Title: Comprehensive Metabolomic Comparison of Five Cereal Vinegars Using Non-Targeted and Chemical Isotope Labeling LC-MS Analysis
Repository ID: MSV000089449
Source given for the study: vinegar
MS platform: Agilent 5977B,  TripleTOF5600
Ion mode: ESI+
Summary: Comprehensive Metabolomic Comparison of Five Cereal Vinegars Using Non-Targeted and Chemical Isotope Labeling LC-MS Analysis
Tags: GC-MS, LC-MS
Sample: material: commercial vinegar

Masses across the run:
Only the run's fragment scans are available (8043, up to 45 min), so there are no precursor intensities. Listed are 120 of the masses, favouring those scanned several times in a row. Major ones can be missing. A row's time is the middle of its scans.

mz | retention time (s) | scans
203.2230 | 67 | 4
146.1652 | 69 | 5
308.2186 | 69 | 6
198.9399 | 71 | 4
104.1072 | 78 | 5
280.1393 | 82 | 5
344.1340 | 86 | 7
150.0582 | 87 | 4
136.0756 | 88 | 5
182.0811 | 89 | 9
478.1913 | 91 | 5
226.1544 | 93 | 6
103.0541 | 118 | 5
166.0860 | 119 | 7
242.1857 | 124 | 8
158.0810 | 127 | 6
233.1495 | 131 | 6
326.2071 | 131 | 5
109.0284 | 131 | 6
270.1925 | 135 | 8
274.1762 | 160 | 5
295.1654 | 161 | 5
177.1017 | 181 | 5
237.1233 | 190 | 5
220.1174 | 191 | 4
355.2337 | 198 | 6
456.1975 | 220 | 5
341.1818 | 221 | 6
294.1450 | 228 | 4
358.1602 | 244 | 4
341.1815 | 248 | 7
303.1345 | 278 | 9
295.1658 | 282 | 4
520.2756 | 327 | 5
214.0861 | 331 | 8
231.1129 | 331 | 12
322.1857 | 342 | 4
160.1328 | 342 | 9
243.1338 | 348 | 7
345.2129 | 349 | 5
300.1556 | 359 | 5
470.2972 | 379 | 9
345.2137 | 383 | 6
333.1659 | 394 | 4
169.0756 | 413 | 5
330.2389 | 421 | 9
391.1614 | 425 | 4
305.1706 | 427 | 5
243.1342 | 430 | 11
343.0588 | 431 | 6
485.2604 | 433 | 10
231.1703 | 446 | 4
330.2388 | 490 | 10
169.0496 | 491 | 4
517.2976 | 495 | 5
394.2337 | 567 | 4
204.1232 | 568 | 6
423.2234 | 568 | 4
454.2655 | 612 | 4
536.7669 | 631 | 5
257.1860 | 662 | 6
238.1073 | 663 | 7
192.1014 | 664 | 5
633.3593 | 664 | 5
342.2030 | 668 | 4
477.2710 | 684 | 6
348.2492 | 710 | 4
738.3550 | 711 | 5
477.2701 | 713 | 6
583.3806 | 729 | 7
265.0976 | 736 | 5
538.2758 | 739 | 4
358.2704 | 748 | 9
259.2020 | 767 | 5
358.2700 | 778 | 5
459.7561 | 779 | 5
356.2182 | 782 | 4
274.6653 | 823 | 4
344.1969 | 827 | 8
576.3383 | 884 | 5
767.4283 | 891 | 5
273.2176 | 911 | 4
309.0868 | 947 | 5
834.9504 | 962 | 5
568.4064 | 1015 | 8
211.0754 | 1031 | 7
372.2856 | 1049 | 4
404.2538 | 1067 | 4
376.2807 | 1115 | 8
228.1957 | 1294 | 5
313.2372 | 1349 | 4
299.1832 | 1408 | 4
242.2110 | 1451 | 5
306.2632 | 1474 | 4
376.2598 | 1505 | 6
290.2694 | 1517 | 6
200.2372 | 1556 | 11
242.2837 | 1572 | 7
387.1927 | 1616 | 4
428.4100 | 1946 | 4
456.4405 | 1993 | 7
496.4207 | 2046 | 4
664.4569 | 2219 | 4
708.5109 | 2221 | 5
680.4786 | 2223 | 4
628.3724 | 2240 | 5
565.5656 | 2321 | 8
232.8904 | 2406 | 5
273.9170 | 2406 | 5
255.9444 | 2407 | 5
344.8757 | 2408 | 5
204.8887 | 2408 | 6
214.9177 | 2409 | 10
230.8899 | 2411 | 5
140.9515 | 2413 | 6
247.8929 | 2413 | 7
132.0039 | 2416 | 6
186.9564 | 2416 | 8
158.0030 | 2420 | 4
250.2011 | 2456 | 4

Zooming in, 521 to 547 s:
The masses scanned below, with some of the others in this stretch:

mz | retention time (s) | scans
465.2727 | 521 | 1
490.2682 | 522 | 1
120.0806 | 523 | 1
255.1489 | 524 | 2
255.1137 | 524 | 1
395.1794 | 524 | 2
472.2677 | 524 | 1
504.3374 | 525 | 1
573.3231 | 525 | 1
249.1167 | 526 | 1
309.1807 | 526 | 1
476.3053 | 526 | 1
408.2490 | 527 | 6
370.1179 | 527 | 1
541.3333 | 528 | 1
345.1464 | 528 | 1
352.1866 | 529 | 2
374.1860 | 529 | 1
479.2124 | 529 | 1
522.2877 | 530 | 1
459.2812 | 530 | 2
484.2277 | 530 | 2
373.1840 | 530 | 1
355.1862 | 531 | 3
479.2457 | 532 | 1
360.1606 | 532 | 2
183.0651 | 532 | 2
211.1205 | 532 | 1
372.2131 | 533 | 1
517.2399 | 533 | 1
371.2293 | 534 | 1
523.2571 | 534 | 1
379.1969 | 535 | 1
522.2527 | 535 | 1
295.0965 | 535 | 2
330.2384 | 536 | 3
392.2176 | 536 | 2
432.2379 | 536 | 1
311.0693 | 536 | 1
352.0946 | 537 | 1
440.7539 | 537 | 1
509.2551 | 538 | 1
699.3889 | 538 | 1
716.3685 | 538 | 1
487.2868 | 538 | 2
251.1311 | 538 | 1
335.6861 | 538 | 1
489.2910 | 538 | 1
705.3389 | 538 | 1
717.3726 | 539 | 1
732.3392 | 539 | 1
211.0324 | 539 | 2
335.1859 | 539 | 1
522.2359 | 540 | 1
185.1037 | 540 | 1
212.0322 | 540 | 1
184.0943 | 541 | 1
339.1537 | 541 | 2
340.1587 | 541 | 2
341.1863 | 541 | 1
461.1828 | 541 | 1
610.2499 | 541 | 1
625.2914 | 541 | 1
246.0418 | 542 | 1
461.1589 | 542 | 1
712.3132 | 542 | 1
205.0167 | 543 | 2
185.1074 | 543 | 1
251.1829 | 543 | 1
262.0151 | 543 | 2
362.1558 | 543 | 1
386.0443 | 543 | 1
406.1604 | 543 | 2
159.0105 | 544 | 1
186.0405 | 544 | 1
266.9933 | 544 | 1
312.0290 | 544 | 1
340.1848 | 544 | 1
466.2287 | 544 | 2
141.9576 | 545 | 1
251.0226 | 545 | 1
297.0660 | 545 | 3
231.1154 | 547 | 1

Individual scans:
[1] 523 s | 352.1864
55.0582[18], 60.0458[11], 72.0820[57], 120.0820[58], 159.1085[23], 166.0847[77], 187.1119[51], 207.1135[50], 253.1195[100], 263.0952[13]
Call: Ion C17H26N3O5+, likely [M+H]+ of C17H25N3O5; structure open. This scan alone may not settle the call. Estimated probability 0.92.
Annotated peaks: 187.1119 C13H15O+; 207.1135 C11H15N2O2+; 253.1195 C12H17N2O4+
Structure candidates for C17H25N3O5 [M+H]+, most likely first: Ser-Val-Phe, CC(C)C(NC(=O)C(N)CO)C(=O)NC(Cc1ccccc1)C(=O)O 42%; none of these 58%

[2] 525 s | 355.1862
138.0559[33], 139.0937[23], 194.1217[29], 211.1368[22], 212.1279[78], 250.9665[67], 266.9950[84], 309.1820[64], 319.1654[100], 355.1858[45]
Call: Best ion formula, uncertain: C17H27N2O6+. Estimated probability 0.61.
Annotated peaks: 138.0559 C7H8NO2+; 211.1368 C15H17N+•; 212.1279 C11H18NO3+; 309.1820 C16H25N2O4+; 319.1654 C17H23N2O4+; 355.1858 C17H27N2O6+ precursor
Structure candidates for C17H26N2O6 [M+H]+, most likely first: CC(C)CC1C(=O)N2CCCC2C2(O)OC(C(=O)O)(C(C)C)C(=O)N12 20%; none of these 80%

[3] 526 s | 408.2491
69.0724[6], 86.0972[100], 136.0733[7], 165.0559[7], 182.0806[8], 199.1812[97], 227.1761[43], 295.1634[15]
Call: Tentatively Ile-Ile-Tyr, CCC(C)C(N)C(=O)NC(C(=O)NC(Cc1ccc(O)cc1)C(=O)O)C(C)CC or a related isomer (C21H33N3O5, [M+H]+). Estimated probability 0.53. Class: Polypeptides.
Annotated peaks: 86.0972 C5H12N+; 165.0559 C9H9O3+; 182.0806 C9H12NO3+; 199.1812 C11H23N2O+; 227.1761 C12H23N2O2+
Structure candidates for C21H33N3O5 [M+H]+, most likely first: Ile-Ile-Tyr, CCC(C)C(N)C(=O)NC(C(=O)NC(Cc1ccc(O)cc1)C(=O)O)C(C)CC 11%; Ile-Leu-Tyr, CCC(C)C(N)C(=O)NC(CC(C)C)C(=O)NC(Cc1ccc(O)cc1)C(=O)O 8%; Leu-Leu-Tyr, CC(C)CC(N)C(=O)NC(CC(C)C)C(=O)NC(Cc1ccc(O)cc1)C(=O)O 6%; Leu-Ile-Tyr, CCC(C)C(NC(=O)C(N)CC(C)C)C(=O)NC(Cc1ccc(O)cc1)C(=O)O 6%; none of these 69%

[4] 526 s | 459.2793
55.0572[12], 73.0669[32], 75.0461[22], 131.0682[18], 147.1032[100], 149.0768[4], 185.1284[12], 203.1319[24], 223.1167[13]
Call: Best ion formula, uncertain: C20H43O11+. This ion alone may not settle the call. Some main peaks are unassigned, so the spectrum may be mixed.

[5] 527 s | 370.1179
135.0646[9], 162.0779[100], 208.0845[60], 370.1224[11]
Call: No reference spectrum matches. No formula scored well.

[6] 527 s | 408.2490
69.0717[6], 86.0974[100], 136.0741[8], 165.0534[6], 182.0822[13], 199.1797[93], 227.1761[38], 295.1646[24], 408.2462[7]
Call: Tentatively Ile-Ile-Tyr, CCC(C)C(N)C(=O)NC(C(=O)NC(Cc1ccc(O)cc1)C(=O)O)C(C)CC or a related isomer (C21H33N3O5, [M+H]+). Estimated probability 0.53.
Annotated peaks: 86.0974 C5H12N+; 182.0822 C9H12NO3+; 227.1761 C12H23N2O2+; 295.1646 C15H23N2O4+; 408.2462 C21H34N3O5+ precursor
Structure candidates for C21H33N3O5 [M+H]+, most likely first: Ile-Ile-Tyr, CCC(C)C(N)C(=O)NC(C(=O)NC(Cc1ccc(O)cc1)C(=O)O)C(C)CC 11%; Ile-Leu-Tyr, CCC(C)C(N)C(=O)NC(CC(C)C)C(=O)NC(Cc1ccc(O)cc1)C(=O)O 8%; Leu-Leu-Tyr, CC(C)CC(N)C(=O)NC(CC(C)C)C(=O)NC(Cc1ccc(O)cc1)C(=O)O 6%; Leu-Ile-Tyr, CCC(C)C(NC(=O)C(N)CC(C)C)C(=O)NC(Cc1ccc(O)cc1)C(=O)O 6%; none of these 69%

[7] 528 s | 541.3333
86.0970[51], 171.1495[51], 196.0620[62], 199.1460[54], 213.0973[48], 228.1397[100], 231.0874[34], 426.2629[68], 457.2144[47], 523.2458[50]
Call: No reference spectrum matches. No formula scored well. Small ions: 86.0970 C5H12N+.

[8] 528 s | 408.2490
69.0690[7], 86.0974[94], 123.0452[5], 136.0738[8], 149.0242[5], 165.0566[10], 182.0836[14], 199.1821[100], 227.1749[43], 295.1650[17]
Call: Ion formula C21H34N3O5+; adduct and structure open. Estimated probability 1.00.
Annotated peaks: 69.0690 C5H9+; 86.0974 C5H12N+; 123.0452 C7H7O2+; 149.0242 C8H5O3+; 182.0836 C12H10N2+•; 227.1749 C12H23N2O2+; 295.1650 C15H23N2O4+

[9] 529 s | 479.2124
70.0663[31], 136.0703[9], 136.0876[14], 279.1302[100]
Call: Best ion formula, uncertain: C22H31N4O8+. Estimated probability 0.52.
Annotated peaks: 136.0876 C7H10N3+; 279.1302 C9H19N4O6+
Structure candidates for C22H30N4O8 [M+H]+, most likely first: CC(NC(=O)C(N)CCC(=O)O)C(=O)N1CCCC1C(=O)NC(Cc1ccc(O)cc1)C(=O)O (in silico) 10%; none of these 90%

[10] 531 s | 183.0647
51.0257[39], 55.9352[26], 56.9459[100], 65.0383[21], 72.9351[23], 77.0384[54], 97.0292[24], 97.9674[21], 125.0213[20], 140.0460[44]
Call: Best ion formula, uncertain: C9H11O4+. This scan alone may not settle the call. Some main peaks are unassigned, so the spectrum may be mixed.

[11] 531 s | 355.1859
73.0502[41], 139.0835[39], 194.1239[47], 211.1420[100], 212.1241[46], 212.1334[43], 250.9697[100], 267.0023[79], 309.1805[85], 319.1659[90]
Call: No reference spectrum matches. No formula scored well. Neutral losses: 2 H2O to 319.1659, CH2O2 to 309.1805.

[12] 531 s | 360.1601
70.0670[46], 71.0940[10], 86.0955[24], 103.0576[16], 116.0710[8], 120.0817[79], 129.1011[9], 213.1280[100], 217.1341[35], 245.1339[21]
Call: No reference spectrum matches. No formula scored well. Small ions: 120.0817 C8H10N+, 116.0710 C5H10NO2+.

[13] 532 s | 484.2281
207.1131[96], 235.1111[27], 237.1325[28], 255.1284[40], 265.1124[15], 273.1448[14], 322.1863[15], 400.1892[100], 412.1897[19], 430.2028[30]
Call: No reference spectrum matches. No formula scored well.

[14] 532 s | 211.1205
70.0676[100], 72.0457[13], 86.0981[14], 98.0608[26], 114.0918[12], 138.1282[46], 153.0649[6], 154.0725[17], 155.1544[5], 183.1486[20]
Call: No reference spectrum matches. No formula scored well. Small ions: 138.1282 C9H16N+, 114.0918 C6H12NO+, 98.0608 C5H8NO+.

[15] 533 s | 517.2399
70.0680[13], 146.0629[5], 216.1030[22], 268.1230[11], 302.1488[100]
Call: Best ion formula, uncertain: C24H33N6O7+. Estimated probability 0.54.
Annotated peaks: 216.1030 C13H14NO2+

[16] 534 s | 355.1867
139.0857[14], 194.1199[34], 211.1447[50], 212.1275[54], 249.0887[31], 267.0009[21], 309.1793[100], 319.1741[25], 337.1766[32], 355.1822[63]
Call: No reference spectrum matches. No formula scored well. Neutral losses: H2O to 337.1766.

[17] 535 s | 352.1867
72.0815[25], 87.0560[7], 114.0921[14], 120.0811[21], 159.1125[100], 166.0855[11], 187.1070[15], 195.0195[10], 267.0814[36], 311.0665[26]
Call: Ion C17H26N3O5+, likely [M+H]+ of C17H25N3O5; structure open. Estimated probability 0.99.
Annotated peaks: 72.0815 C4H10N+; 87.0560 C3H7N2O+; 114.0921 C6H12NO+; 120.0811 C8H10N+; 159.1125 C7H15N2O2+; 187.1070 C8H15N2O3+
Structure candidates for C17H25N3O5 [M+H]+, most likely first: Ser-Val-Phe, CC(C)C(NC(=O)C(N)CO)C(=O)NC(Cc1ccccc1)C(=O)O 46%; none of these 54%

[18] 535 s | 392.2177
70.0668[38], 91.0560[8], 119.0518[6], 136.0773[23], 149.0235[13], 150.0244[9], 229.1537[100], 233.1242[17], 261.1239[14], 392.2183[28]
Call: Ion formula C20H30N3O5+; adduct and structure open. This scan alone may not settle the call.

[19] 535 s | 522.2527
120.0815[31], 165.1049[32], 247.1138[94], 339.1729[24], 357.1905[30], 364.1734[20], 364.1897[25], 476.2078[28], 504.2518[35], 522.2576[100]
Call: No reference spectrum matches. No formula scored well. Small ions: 120.0815 C8H10N+.

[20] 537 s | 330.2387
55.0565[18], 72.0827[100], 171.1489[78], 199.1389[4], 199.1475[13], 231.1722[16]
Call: Best ion formula, uncertain: C16H32N3O4+. This spectrum alone may not be enough to confirm it. Some main peaks are unassigned, so the spectrum may be mixed.

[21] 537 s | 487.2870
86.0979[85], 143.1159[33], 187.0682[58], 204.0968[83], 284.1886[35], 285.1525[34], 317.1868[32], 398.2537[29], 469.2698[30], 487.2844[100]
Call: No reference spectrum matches. No formula scored well.

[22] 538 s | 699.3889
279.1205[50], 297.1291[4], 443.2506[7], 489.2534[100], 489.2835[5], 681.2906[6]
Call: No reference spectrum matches. Tentative formulas, best first: C34H60NaO13+, score 0.17.

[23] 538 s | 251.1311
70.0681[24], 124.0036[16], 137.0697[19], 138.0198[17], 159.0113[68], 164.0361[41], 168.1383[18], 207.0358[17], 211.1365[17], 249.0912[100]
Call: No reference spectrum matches. No formula scored well.

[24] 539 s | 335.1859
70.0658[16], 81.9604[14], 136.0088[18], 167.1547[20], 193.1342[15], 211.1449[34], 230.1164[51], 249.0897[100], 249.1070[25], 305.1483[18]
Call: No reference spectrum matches. No formula scored well. Small ions: 167.1547 C10H19N2+, 70.0658 C4H8N+.

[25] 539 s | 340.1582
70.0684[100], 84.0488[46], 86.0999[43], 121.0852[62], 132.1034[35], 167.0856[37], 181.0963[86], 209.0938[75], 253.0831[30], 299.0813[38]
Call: Ion formula C16H23N2O6+; adduct and structure open. The selected precursor is its M+1 isotope peak.

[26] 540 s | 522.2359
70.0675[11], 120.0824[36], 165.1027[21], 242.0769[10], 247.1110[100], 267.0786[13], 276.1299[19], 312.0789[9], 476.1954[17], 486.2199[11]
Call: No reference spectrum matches. No formula scored well. Neutral losses: C2H6O to 476.1954. Small ions: 165.1027 C9H13N2O+.

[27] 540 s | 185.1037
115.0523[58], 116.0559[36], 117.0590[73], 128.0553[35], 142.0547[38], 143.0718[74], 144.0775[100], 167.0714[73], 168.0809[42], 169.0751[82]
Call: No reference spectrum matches. No formula scored well.

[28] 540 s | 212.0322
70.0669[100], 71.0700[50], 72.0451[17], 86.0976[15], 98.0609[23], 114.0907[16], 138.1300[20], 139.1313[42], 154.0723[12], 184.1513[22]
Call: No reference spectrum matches. No formula scored well. Small ions: 98.0609 C5H8NO+, 72.0451 C3H6NO+.

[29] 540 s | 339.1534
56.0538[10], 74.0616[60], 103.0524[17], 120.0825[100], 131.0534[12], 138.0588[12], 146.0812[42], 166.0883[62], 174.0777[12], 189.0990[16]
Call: Ion C16H23N2O6+, likely [M+H]+ of C16H22N2O6; structure open. Some main peaks are unassigned, so the spectrum may be mixed.

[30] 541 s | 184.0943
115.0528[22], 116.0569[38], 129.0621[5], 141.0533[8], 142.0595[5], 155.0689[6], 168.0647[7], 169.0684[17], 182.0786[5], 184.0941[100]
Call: Best ion formula, uncertain: C12H11N2+. The selected precursor is its M+1 isotope peak.

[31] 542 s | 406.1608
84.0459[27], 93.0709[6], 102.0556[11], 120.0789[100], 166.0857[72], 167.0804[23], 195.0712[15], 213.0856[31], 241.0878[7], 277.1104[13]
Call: Ion formula C19H24N3O7+; adduct and structure open. Estimated probability 1.00. Class: Carboxylic acids and derivatives.
Annotated peaks: 93.0709 C7H9+; 102.0556 C4H8NO2+; 166.0857 C9H12NO2+; 277.1104 C18H15NO2+•

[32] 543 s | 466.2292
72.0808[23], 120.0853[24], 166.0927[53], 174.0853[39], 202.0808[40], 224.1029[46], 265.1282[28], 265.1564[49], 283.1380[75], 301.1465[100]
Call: Best ion formula, uncertain: C21H32N5O7+. Estimated probability 0.83.
Annotated peaks: 72.0808 C4H10N+; 224.1029 C10H14N3O3+; 265.1282 C11H21O7+; 265.1564 C14H21N2O3+; 301.1465 C19H17N4+
Structure candidates for C21H31N5O7 [M+H]+, most likely first: CC(C)C(N)C(=O)NC(CO)C(=O)NC(CC(N)=O)C(=O)NC(Cc1ccccc1)C(=O)O 20%; CC(C)C(NC(=O)C(CO)NC(=O)C(N)CC(N)=O)C(=O)NC(Cc1ccccc1)C(=O)O (in silico) 5%; none of these 75%

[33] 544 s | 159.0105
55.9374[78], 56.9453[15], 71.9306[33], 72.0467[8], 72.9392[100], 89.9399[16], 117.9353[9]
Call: Likely inorganic or metal-containing ion. Estimated probability 0.80.

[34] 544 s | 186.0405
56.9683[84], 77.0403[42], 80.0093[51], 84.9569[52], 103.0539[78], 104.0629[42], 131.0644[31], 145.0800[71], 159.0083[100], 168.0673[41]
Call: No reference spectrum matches. No formula scored well.

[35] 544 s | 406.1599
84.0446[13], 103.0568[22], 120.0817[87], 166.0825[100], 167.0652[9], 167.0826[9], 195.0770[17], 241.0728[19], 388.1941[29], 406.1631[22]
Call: Ion formula C19H24N3O7+; adduct and structure open. Estimated probability 1.00.
Annotated peaks: 84.0446 C4H6NO+; 120.0817 C8H10N+; 166.0825 C4H12N3O4+; 167.0826 C8H11N2O2+; 195.0770 C9H11N2O3+; 241.0728 C14H11NO3+•; 406.1631 C19H24N3O7+ precursor

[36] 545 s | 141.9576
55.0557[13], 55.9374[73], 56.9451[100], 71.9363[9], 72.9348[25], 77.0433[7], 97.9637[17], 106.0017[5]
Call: Likely inorganic or metal-containing ion. Estimated probability 0.80.

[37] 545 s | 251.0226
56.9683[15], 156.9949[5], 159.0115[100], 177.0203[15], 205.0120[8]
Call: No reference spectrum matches. Tentative formulas, best first: C9H7N4O3S+, score 0.63. The first would be C9H6N4O3S as [M+H]+.

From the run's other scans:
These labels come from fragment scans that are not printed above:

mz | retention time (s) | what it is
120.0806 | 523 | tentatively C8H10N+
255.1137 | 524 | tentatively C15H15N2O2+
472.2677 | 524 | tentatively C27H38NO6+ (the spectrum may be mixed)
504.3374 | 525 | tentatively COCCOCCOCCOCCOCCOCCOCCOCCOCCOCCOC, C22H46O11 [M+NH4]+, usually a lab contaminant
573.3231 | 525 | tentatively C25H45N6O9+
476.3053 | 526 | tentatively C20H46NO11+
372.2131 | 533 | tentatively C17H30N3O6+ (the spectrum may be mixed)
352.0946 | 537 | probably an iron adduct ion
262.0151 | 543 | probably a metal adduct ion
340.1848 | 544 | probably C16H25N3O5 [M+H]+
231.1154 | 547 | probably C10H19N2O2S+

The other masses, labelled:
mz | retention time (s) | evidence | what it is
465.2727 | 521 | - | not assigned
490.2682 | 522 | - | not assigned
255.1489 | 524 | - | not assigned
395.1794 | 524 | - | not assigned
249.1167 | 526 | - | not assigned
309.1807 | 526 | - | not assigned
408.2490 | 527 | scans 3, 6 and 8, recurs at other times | tentatively Ile-Ile-Tyr or an isomer, C21H33N3O5 [M+H]+ (perhaps background, or a peak's tail)
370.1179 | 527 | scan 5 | not assigned
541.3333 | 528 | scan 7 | not assigned
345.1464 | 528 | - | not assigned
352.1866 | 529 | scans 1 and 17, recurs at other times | probably C17H25N3O5 [M+H]+ (perhaps background, or a peak's tail)
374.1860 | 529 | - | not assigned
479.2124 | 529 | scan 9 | tentatively C22H31N4O8+
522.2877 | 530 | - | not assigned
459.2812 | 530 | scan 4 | tentatively C20H43O11+ (the spectrum may be mixed)
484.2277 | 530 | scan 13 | not assigned
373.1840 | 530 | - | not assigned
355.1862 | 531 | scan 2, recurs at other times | tentatively C17H27N2O6+ (perhaps background, or a peak's tail)
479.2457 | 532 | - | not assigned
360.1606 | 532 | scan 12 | not assigned
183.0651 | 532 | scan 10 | tentatively C9H11O4+ (the spectrum may be mixed)
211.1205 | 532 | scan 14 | not assigned
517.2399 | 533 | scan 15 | tentatively C24H33N6O7+
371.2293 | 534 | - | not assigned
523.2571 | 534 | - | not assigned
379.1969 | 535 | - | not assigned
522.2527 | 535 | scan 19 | not assigned
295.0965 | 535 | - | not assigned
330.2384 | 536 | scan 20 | tentatively C16H32N3O4+ (the spectrum may be mixed)
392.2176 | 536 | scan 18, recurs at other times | probably C20H30N3O5+ (perhaps background, or a peak's tail)
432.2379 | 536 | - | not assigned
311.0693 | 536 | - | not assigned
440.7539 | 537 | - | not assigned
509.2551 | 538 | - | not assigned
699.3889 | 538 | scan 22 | not assigned
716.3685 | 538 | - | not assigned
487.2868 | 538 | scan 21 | not assigned
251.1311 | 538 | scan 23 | not assigned
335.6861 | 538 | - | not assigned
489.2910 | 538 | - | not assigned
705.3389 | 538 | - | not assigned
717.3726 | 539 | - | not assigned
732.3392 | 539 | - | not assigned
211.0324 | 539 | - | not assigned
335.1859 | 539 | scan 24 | not assigned
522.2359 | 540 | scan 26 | not assigned
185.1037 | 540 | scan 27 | not assigned
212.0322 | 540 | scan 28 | not assigned
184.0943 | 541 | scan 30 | perhaps an isotope peak of C12H11N2+
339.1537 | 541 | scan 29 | probably C16H22N2O6 [M+H]+ (the spectrum may be mixed)
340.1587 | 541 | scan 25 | perhaps an isotope peak of C16H23N2O6+
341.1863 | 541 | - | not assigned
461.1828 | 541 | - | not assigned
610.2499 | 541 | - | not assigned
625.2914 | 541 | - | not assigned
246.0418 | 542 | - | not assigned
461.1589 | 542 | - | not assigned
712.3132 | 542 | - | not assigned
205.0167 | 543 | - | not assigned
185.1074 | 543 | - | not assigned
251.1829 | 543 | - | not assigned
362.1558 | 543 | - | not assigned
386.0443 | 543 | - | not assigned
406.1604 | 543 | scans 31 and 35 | C19H24N3O7+
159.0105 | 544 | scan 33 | probably an inorganic or metal-containing ion
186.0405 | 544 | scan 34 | not assigned
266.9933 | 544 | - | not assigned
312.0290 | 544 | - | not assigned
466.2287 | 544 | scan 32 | tentatively C21H32N5O7+
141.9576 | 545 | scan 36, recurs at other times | probably an inorganic or metal-containing ion (perhaps background, or a peak's tail)
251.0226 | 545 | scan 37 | not assigned
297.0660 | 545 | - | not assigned